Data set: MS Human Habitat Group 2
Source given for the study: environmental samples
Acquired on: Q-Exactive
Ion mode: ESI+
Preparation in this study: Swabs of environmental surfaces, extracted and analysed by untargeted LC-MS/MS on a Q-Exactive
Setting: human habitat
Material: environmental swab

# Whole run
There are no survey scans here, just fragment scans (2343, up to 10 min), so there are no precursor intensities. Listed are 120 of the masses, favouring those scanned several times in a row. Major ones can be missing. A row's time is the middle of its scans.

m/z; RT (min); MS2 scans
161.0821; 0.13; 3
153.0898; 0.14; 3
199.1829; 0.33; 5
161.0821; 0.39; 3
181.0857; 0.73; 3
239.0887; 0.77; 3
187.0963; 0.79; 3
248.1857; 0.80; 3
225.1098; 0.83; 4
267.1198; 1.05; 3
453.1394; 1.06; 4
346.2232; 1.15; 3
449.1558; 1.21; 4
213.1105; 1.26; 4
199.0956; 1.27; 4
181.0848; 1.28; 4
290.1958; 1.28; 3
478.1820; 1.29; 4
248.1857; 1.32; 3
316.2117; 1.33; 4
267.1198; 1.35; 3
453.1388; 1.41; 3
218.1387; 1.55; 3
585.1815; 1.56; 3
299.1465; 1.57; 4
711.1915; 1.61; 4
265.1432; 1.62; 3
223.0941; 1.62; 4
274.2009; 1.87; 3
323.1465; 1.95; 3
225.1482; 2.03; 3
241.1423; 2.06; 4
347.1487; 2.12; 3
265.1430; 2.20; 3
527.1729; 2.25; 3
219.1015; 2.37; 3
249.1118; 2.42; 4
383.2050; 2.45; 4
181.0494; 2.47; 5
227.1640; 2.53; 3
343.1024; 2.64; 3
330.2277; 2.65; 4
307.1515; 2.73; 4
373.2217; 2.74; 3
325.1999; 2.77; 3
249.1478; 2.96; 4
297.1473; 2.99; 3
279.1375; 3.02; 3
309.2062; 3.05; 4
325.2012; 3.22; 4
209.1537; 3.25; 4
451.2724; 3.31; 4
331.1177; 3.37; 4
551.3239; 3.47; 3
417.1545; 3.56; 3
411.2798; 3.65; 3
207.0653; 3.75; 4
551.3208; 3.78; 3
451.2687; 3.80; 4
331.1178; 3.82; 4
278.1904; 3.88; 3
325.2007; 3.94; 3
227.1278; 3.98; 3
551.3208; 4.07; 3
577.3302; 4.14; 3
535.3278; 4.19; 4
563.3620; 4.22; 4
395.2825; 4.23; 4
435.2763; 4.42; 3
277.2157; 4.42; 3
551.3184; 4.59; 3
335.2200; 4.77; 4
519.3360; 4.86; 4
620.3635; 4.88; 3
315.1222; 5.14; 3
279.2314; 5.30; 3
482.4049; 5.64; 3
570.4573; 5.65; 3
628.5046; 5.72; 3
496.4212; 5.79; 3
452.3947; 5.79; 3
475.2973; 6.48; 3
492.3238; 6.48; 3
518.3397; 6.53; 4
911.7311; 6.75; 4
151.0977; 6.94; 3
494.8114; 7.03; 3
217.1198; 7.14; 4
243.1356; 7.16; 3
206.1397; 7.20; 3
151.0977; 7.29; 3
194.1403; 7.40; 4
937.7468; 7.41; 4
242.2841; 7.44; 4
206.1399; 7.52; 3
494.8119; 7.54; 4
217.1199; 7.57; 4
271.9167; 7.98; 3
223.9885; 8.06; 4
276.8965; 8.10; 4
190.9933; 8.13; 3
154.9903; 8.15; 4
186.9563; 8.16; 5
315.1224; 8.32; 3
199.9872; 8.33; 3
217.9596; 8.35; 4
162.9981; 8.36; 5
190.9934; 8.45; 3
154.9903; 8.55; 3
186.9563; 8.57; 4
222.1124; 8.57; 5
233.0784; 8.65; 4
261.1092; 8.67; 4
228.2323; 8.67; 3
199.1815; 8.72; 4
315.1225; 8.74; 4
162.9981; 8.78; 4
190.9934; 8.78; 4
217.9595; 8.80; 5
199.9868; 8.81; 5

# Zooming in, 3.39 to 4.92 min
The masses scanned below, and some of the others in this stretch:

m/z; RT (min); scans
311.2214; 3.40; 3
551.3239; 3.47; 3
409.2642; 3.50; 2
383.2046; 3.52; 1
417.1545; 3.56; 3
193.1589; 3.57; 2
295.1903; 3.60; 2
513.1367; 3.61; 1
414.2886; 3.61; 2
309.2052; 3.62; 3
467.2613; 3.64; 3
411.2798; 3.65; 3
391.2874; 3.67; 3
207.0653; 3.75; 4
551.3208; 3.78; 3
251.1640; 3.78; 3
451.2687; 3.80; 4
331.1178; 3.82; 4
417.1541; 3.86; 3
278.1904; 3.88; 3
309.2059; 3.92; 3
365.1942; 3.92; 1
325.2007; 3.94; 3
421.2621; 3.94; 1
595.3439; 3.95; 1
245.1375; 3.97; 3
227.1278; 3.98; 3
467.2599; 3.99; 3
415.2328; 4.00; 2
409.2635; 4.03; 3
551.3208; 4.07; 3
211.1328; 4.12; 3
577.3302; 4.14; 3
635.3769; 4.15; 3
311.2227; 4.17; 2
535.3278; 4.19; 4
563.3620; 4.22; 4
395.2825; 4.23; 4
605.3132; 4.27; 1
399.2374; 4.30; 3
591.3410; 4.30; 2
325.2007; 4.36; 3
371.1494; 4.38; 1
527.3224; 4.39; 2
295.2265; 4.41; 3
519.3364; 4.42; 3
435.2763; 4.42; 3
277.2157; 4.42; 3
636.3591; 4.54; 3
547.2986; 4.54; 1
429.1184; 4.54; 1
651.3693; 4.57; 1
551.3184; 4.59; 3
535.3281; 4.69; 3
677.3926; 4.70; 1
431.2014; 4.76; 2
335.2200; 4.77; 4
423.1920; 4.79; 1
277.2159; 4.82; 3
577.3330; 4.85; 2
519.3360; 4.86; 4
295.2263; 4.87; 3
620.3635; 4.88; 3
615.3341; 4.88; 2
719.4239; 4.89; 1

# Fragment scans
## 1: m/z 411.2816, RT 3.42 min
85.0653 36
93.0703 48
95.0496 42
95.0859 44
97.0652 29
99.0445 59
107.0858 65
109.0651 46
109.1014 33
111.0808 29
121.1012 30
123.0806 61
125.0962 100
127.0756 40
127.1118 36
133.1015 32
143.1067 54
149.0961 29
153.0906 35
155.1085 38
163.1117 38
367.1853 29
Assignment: By mass alone: 163.1117 C11H15O+, 143.1067 C8H15O2+, 133.1015 C10H13+, 127.1118 C8H15O+, 127.0756 C7H11O2+, 111.0808 C7H11O+, 109.1014 C8H13+, 109.0651 C7H9O+, 107.0858 C8H11+, 99.0445 C5H7O2+, 97.0652 C6H9O+, 95.0859 C7H11+, 95.0496 C6H7O+, 93.0703 C7H9+, 85.0653 C5H9O+.

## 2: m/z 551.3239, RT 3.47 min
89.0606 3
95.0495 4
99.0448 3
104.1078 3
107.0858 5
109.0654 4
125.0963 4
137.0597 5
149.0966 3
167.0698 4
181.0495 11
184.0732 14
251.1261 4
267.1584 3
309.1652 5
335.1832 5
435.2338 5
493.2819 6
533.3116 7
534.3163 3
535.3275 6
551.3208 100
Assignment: By mass alone: 107.0858 C8H11+, 95.0495 C6H7O+.

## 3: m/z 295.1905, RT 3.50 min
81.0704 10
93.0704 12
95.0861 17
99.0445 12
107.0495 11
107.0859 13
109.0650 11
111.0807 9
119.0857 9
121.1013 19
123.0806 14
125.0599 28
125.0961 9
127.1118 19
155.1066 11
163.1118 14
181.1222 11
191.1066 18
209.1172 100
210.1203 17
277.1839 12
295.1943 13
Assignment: Likely formula C17H26O4 ([M+H]+, ion C17H27O4+).
Fragment ions: m/z 81.0704 C6H9+ | m/z 93.0704 C7H9+ | m/z 95.0861 C7H11+ | m/z 99.0445 C5H7O2+ | m/z 107.0495 C7H7O+ | m/z 107.0859 C8H11+ | m/z 109.0650 C7H9O+ | m/z 111.0807 C7H11O+ | m/z 119.0857 C9H11+ | m/z 125.0599 C7H9O2+ | m/z 127.1118 C8H15O+ | m/z 155.1066 C9H15O2+ | m/z 163.1118 C11H15O+ | m/z 181.1222 C11H17O2+ | m/z 191.1066 C12H15O2+ | m/z 209.1172 C12H17O3+

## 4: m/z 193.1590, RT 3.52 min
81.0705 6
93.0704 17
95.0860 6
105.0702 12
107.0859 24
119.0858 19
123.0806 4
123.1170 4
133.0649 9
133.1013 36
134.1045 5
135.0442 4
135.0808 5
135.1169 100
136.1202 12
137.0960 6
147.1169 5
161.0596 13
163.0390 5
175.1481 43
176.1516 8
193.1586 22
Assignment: Likely formula C13H20O ([M+H]+, ion C13H21O+).
Ranked candidates for C13H20O [M+H]+: Ionone, CC(=O)C=CC1C(C)=CCCC1(C)C (5%) | 1-(3-methyl-6-prop-1-en-2-ylcyclohex-2-en-1-yl)propan-2-one, C=C(C)C1CCC(C)=CC1CC(C)=O (5%) | pseudoionone, CC(=O)C=CC=C(C)CCC=C(C)C (4%) | other (86%)
Fragment ions: m/z 81.0705 C6H9+ | m/z 93.0704 C7H9+ | m/z 95.0860 C7H11+ | m/z 105.0702 C8H9+ | m/z 107.0859 C8H11+ | m/z 119.0858 C9H11+ | m/z 123.1170 C9H15+ | m/z 133.1013 C10H13+ | m/z 135.1169 C10H15+ | m/z 137.0960 C9H13O+ | m/z 147.1169 C11H15+ | m/z 175.1481 C13H19+ | m/z 193.1586 C13H21O+ precursor

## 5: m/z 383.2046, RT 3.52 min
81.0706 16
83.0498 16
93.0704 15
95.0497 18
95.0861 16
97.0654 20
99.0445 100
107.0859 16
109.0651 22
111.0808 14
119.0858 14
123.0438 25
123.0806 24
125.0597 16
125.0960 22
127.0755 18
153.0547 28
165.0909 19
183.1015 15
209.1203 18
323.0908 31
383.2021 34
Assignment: Best ion formula, uncertain: C18H32NaO7+. This spectrum alone may not be enough to confirm it.
Ranked candidates for C18H32O7 [M+Na]+: Tributyl citrate, CCCCOC(=O)CC(O)(CC(=O)OCCCC)C(=O)OCCCC (43%) | other (57%)
Fragment ions: m/z 81.0706 C6H9+ | m/z 83.0498 C5H7O+ | m/z 93.0704 C7H9+ | m/z 95.0497 C6H7O+ | m/z 95.0861 C7H11+ | m/z 97.0654 C6H9O+ | m/z 99.0445 C5H7O2+ | m/z 107.0859 C8H11+ | m/z 109.0651 C7H9O+ | m/z 111.0808 C7H11O+ | m/z 119.0858 C9H11+ | m/z 123.0438 C7H7O2+ | m/z 125.0597 C7H9O2+ | m/z 127.0755 C7H11O2+ | m/z 153.0547 C8H9O3+ | m/z 165.0909 C10H13O2+ | m/z 183.1015 C10H15O3+ | m/z 383.2021 C18H32NaO7+ precursor

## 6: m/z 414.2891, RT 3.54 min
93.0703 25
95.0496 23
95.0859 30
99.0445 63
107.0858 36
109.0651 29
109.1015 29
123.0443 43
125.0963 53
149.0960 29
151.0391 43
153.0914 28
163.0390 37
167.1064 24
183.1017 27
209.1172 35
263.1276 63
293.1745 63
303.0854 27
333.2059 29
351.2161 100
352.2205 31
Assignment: By mass alone: 153.0914 C9H13O2+, 123.0443 C7H7O2+, 109.1015 C8H13+, 109.0651 C7H9O+, 107.0858 C8H11+, 99.0445 C5H7O2+, 95.0859 C7H11+, 95.0496 C6H7O+, 93.0703 C7H9+.

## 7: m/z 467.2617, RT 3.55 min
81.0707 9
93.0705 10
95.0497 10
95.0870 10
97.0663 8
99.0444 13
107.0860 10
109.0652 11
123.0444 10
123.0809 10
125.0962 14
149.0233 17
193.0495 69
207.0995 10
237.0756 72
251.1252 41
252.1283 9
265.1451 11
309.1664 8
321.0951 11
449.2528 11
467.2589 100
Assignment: Likely formula C23H40O8 ([M+Na]+, ion C23H40NaO8+). This scan alone may not settle the call.
Fragment ions: m/z 81.0707 C6H9+ | m/z 93.0705 C7H9+ | m/z 95.0497 C6H7O+ | m/z 99.0444 C5H7O2+ | m/z 107.0860 C8H11+ | m/z 109.0652 C7H9O+ | m/z 123.0444 C7H7O2+ | m/z 149.0233 C8H5O3+ | m/z 193.0495 C10H9O4+ | m/z 207.0995 C10H16NaO3+ | m/z 237.0756 C12H13O5+ | m/z 251.1252 C12H20NaO4+ | m/z 309.1664 C15H26NaO5+ | m/z 467.2589 C23H40NaO8+ precursor

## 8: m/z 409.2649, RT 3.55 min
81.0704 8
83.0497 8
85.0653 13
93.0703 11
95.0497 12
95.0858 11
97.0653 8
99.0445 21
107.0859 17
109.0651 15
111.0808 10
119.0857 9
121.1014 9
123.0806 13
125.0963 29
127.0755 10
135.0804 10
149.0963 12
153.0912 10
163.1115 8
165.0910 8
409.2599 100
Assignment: By mass alone: 163.1115 C11H15O+, 153.0912 C9H13O2+, 127.0755 C7H11O2+, 119.0857 C9H11+, 111.0808 C7H11O+, 109.0651 C7H9O+, 107.0859 C8H11+, 99.0445 C5H7O2+, 97.0653 C6H9O+, 95.0858 C7H11+, 95.0497 C6H7O+, 93.0703 C7H9+, 85.0653 C5H9O+, 83.0497 C5H7O+, 81.0704 C6H9+.

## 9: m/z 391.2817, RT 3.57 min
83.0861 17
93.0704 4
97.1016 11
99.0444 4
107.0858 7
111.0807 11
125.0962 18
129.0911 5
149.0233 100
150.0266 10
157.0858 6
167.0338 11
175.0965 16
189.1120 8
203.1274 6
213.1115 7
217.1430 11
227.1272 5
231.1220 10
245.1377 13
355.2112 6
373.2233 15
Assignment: By mass alone: 157.0858 C8H13O3+, 111.0807 C7H11O+, 107.0858 C8H11+, 97.1016 C7H13+, 83.0861 C6H11+. Candidate ion formulas, none certain: C22H40NaO4+, score 0.11.

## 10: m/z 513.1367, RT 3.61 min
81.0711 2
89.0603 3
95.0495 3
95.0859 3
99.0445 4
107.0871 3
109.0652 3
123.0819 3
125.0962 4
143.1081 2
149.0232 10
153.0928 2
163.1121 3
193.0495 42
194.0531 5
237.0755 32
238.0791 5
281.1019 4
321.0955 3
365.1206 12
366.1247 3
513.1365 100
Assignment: Best ion formula, uncertain: C24H26NaO11+.
Fragment ions: m/z 89.0603 C4H9O2+ | m/z 95.0495 C6H7O+ | m/z 95.0859 C7H11+ | m/z 99.0445 C5H7O2+ | m/z 109.0652 C7H9O+ | m/z 149.0232 C8H5O3+ | m/z 163.1121 C11H15O+ | m/z 193.0495 C10H9O4+ | m/z 237.0755 C12H13O5+ | m/z 281.1019 C14H17O6+ | m/z 321.0955 C14H18NaO7+ | m/z 365.1206 C16H22NaO8+ | m/z 513.1365 C24H26NaO11+ precursor

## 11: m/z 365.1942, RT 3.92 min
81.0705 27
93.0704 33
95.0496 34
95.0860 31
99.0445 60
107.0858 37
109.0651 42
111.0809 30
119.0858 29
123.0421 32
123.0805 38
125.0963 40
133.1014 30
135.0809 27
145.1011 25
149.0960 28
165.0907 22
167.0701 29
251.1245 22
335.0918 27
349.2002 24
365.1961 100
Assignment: Best ion formula, uncertain: C20H29O6+. This scan alone may not settle the call.
Fragment ions: m/z 81.0705 C6H9+ | m/z 93.0704 C7H9+ | m/z 95.0496 C6H7O+ | m/z 95.0860 C7H11+ | m/z 99.0445 C5H7O2+ | m/z 107.0858 C8H11+ | m/z 109.0651 C7H9O+ | m/z 111.0809 C7H11O+ | m/z 119.0858 C9H11+ | m/z 133.1014 C10H13+ | m/z 145.1011 C11H13+ | m/z 165.0907 C10H13O2+ | m/z 167.0701 C9H11O3+ | m/z 365.1961 C20H29O6+ precursor

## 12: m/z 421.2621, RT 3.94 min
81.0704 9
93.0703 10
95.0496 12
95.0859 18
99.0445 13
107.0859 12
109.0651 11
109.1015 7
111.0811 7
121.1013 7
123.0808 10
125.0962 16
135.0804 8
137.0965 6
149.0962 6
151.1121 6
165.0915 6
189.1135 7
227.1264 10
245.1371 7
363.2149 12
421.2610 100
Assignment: Best ion formula, uncertain: C20H38NO8+. The selected precursor is its M+1 isotope peak.

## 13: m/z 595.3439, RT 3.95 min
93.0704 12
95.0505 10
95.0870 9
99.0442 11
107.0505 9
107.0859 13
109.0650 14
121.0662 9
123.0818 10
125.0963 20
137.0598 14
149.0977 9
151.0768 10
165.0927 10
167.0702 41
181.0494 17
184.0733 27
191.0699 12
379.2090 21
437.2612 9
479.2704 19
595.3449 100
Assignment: By mass alone: 137.0598 C8H9O2+, 109.0650 C7H9O+, 107.0859 C8H11+, 99.0442 C5H7O2+, 93.0704 C7H9+.

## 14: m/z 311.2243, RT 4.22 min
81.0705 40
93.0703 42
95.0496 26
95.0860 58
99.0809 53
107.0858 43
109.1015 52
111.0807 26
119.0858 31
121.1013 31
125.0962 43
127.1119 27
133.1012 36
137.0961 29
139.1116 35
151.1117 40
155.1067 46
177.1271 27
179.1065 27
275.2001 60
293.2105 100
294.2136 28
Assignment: By mass alone: 133.1012 C10H13+, 119.0858 C9H11+, 111.0807 C7H11O+, 109.1015 C8H13+, 107.0858 C8H11+, 99.0809 C6H11O+, 95.0860 C7H11+, 95.0496 C6H7O+, 93.0703 C7H9+, 81.0705 C6H9+.

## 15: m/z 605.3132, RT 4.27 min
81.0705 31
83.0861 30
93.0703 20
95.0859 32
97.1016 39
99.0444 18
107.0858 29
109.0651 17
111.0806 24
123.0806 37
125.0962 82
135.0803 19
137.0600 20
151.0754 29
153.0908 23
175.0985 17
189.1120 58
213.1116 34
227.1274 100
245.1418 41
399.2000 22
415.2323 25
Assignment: By mass alone: 137.0600 C8H9O2+, 111.0806 C7H11O+, 109.0651 C7H9O+, 107.0858 C8H11+, 99.0444 C5H7O2+, 97.1016 C7H13+, 95.0859 C7H11+, 93.0703 C7H9+, 81.0705 C6H9+. Candidate ion formulas, none certain: C33H49O8S+, score 0.20.

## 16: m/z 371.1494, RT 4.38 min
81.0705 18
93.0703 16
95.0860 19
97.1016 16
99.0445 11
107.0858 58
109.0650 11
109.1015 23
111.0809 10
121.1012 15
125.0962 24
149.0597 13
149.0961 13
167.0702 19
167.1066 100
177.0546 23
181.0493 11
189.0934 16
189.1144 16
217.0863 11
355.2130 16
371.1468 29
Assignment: By mass alone: 111.0809 C7H11O+, 109.1015 C8H13+, 109.0650 C7H9O+, 107.0858 C8H11+, 99.0445 C5H7O2+, 97.1016 C7H13+, 95.0860 C7H11+, 93.0703 C7H9+. Candidate ion formulas, none certain: C21H23O6+, score 0.45.

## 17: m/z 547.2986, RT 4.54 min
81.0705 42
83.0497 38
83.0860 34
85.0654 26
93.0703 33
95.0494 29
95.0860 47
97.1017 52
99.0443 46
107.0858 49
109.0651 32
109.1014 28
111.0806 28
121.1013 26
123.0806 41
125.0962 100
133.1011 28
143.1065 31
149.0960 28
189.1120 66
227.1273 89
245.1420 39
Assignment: By mass alone: 143.1065 C8H15O2+, 133.1011 C10H13+, 111.0806 C7H11O+, 109.1014 C8H13+, 109.0651 C7H9O+, 107.0858 C8H11+, 99.0443 C5H7O2+, 97.1017 C7H13+, 95.0860 C7H11+, 95.0494 C6H7O+, 93.0703 C7H9+, 85.0654 C5H9O+, 83.0860 C6H11+, 83.0497 C5H7O+, 81.0705 C6H9+.

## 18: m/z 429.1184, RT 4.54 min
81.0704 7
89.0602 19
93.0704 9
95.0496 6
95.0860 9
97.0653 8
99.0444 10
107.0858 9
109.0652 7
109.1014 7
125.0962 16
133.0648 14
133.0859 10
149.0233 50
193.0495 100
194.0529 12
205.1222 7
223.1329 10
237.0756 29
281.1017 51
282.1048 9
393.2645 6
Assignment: Likely formula C22H20O9 ([M+H]+, ion C22H21O9+).
Ranked candidates for C22H20O9 [M+H]+: O=C1OCCOCCOC(=O)c2ccccc2C(=O)OCCOC(=O)c2ccccc21 (22%) | O=C1OCCOCCOC(=O)c2cccc(c2)C(=O)OCCOC(=O)c2cccc1c2 (5%) | O=C1OCCOCCOC(=O)c2ccc(cc2)C(=O)OCCOC(=O)c2ccc1cc2 (5%) | other (68%)
Fragment ions: m/z 81.0704 C6H9+ | m/z 89.0602 C4H9O2+ | m/z 93.0704 C7H9+ | m/z 95.0496 C6H7O+ | m/z 95.0860 C7H11+ | m/z 97.0653 C6H9O+ | m/z 99.0444 C5H7O2+ | m/z 107.0858 C8H11+ | m/z 109.0652 C7H9O+ | m/z 109.1014 C8H13+ | m/z 133.0648 C9H9O+ | m/z 133.0859 C6H13O3+ | m/z 149.0233 C8H5O3+ | m/z 193.0495 C10H9O4+ | m/z 237.0756 C12H13O5+ | m/z 281.1017 C14H17O6+

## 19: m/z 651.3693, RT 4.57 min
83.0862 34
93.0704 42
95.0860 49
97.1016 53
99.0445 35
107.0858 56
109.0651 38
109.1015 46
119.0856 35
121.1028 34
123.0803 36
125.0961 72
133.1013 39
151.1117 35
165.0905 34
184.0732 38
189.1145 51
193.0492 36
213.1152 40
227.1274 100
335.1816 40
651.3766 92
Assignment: By mass alone: 151.1117 C10H15O+, 133.1013 C10H13+, 119.0856 C9H11+, 109.1015 C8H13+, 109.0651 C7H9O+, 107.0858 C8H11+, 99.0445 C5H7O2+, 97.1016 C7H13+, 95.0860 C7H11+, 93.0704 C7H9+. Candidate ion formulas, none certain: C30H55N2O13+, score 0.15.

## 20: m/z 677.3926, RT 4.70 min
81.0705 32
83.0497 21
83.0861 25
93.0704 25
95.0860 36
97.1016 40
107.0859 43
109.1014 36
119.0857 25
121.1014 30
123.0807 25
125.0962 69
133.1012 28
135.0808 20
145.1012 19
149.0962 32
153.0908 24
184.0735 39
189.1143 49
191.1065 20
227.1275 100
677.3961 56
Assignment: By mass alone: 145.1012 C11H13+, 133.1012 C10H13+, 119.0857 C9H11+, 109.1014 C8H13+, 107.0859 C8H11+, 97.1016 C7H13+, 95.0860 C7H11+, 93.0704 C7H9+, 83.0497 C5H7O+.

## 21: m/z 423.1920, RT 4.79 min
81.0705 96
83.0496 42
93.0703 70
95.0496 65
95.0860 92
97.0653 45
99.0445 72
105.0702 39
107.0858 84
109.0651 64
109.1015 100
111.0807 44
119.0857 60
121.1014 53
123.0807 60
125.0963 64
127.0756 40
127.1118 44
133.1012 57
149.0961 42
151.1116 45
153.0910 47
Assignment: By mass alone: 151.1116 C10H15O+, 133.1012 C10H13+, 127.1118 C8H15O+, 127.0756 C7H11O2+, 119.0857 C9H11+, 111.0807 C7H11O+, 109.1015 C8H13+, 109.0651 C7H9O+, 107.0858 C8H11+, 105.0702 C8H9+, 99.0445 C5H7O2+, 97.0653 C6H9O+, 95.0860 C7H11+, 95.0496 C6H7O+, 93.0703 C7H9+, 83.0496 C5H7O+.

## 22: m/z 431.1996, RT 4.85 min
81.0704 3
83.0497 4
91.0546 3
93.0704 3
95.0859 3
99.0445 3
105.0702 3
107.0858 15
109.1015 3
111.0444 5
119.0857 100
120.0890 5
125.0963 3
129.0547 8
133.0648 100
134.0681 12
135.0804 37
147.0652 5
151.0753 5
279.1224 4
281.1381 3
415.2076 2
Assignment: Candidate ion formulas, none certain: C23H31N2O4S+, score 0.60. The first would be C23H30N2O4S as [M+H]+. If C23H31N2O4S+: peaks explained: 151.0753 C9H11O2+, 147.0652 C6H11O4+, 133.0648 C9H9O+, 129.0547 C6H9O3+, 119.0857 C9H11+, 111.0444 C6H7O2+, 107.0858 C8H11+.

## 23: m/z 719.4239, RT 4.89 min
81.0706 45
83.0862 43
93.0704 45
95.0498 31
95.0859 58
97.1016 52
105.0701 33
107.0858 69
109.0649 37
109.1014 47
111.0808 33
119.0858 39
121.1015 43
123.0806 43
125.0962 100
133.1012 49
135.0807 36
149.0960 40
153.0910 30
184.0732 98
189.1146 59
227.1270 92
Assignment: By mass alone: 133.1012 C10H13+, 119.0858 C9H11+, 111.0808 C7H11O+, 109.1014 C8H13+, 109.0649 C7H9O+, 107.0858 C8H11+, 105.0701 C8H9+, 97.1016 C7H13+, 95.0859 C7H11+, 93.0704 C7H9+.

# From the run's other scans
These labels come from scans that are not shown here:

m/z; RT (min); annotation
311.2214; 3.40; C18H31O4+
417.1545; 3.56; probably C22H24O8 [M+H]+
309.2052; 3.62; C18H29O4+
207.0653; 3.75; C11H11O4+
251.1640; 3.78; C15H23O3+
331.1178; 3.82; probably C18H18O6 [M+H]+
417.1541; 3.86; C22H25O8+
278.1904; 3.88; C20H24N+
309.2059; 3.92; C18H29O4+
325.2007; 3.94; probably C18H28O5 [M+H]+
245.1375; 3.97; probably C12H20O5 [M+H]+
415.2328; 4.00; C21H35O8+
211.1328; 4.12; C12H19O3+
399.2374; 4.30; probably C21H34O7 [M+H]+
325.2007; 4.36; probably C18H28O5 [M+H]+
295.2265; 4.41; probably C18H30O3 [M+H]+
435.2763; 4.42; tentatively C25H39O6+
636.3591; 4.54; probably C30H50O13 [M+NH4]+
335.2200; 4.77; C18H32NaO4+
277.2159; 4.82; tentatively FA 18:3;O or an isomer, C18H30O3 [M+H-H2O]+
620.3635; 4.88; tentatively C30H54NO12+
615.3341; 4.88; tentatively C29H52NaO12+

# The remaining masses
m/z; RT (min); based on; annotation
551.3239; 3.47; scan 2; unlabelled
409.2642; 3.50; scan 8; unlabelled
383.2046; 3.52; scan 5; tentatively C18H32NaO7+
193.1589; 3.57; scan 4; probably C13H20O [M+H]+
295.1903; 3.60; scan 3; probably C17H26O4 [M+H]+
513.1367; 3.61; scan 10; tentatively C24H26NaO11+
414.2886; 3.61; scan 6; unlabelled
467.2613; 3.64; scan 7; probably C23H40O8 [M+Na]+
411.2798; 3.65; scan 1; unlabelled
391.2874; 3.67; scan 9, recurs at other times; unlabelled (perhaps background, or a peak's tail)
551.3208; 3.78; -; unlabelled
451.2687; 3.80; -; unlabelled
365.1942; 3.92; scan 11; tentatively C20H29O6+
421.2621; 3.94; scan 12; perhaps an isotope peak of C20H38NO8+
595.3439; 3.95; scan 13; unlabelled
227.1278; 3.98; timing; probably [M+H-H2O]+ of the molecule that gives 245.1375 (C12H20O5)
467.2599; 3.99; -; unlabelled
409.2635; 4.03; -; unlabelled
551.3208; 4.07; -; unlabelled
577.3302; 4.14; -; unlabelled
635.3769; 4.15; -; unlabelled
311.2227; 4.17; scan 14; unlabelled
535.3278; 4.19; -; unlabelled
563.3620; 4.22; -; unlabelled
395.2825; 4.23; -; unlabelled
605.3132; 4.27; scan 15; unlabelled
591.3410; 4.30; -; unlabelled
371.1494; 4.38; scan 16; unlabelled
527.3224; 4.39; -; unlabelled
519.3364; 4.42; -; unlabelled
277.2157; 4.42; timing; probably [M+H-H2O]+ of the molecule that gives 295.2265 (C18H30O3)
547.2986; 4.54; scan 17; unlabelled
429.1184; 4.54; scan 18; probably C22H20O9 [M+H]+
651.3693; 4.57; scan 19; unlabelled
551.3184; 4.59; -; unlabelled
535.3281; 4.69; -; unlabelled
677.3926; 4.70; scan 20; unlabelled
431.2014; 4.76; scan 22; unlabelled
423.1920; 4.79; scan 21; unlabelled
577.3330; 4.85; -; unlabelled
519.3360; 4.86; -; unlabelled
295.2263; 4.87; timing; probably [M+H]+ of the molecule that gives 277.2159 (tentatively FA 18:3;O or an isomer)
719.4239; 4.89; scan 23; unlabelled

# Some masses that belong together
- At 3.97 min, 2 masses probably come from one molecule, C12H20O5: 245.1375 [M+H]+ and 227.1278 [M+H-H2O]+.
- At 4.41 min, 2 masses probably come from one molecule, C18H30O3: 295.2265 [M+H]+ and 277.2157 [M+H-H2O]+.
- At 4.82 min, 2 masses probably come from one molecule, tentatively FA 18:3;O or an isomer (C18H30O3): 277.2159 [M+H-H2O]+ and 295.2263 [M+H]+.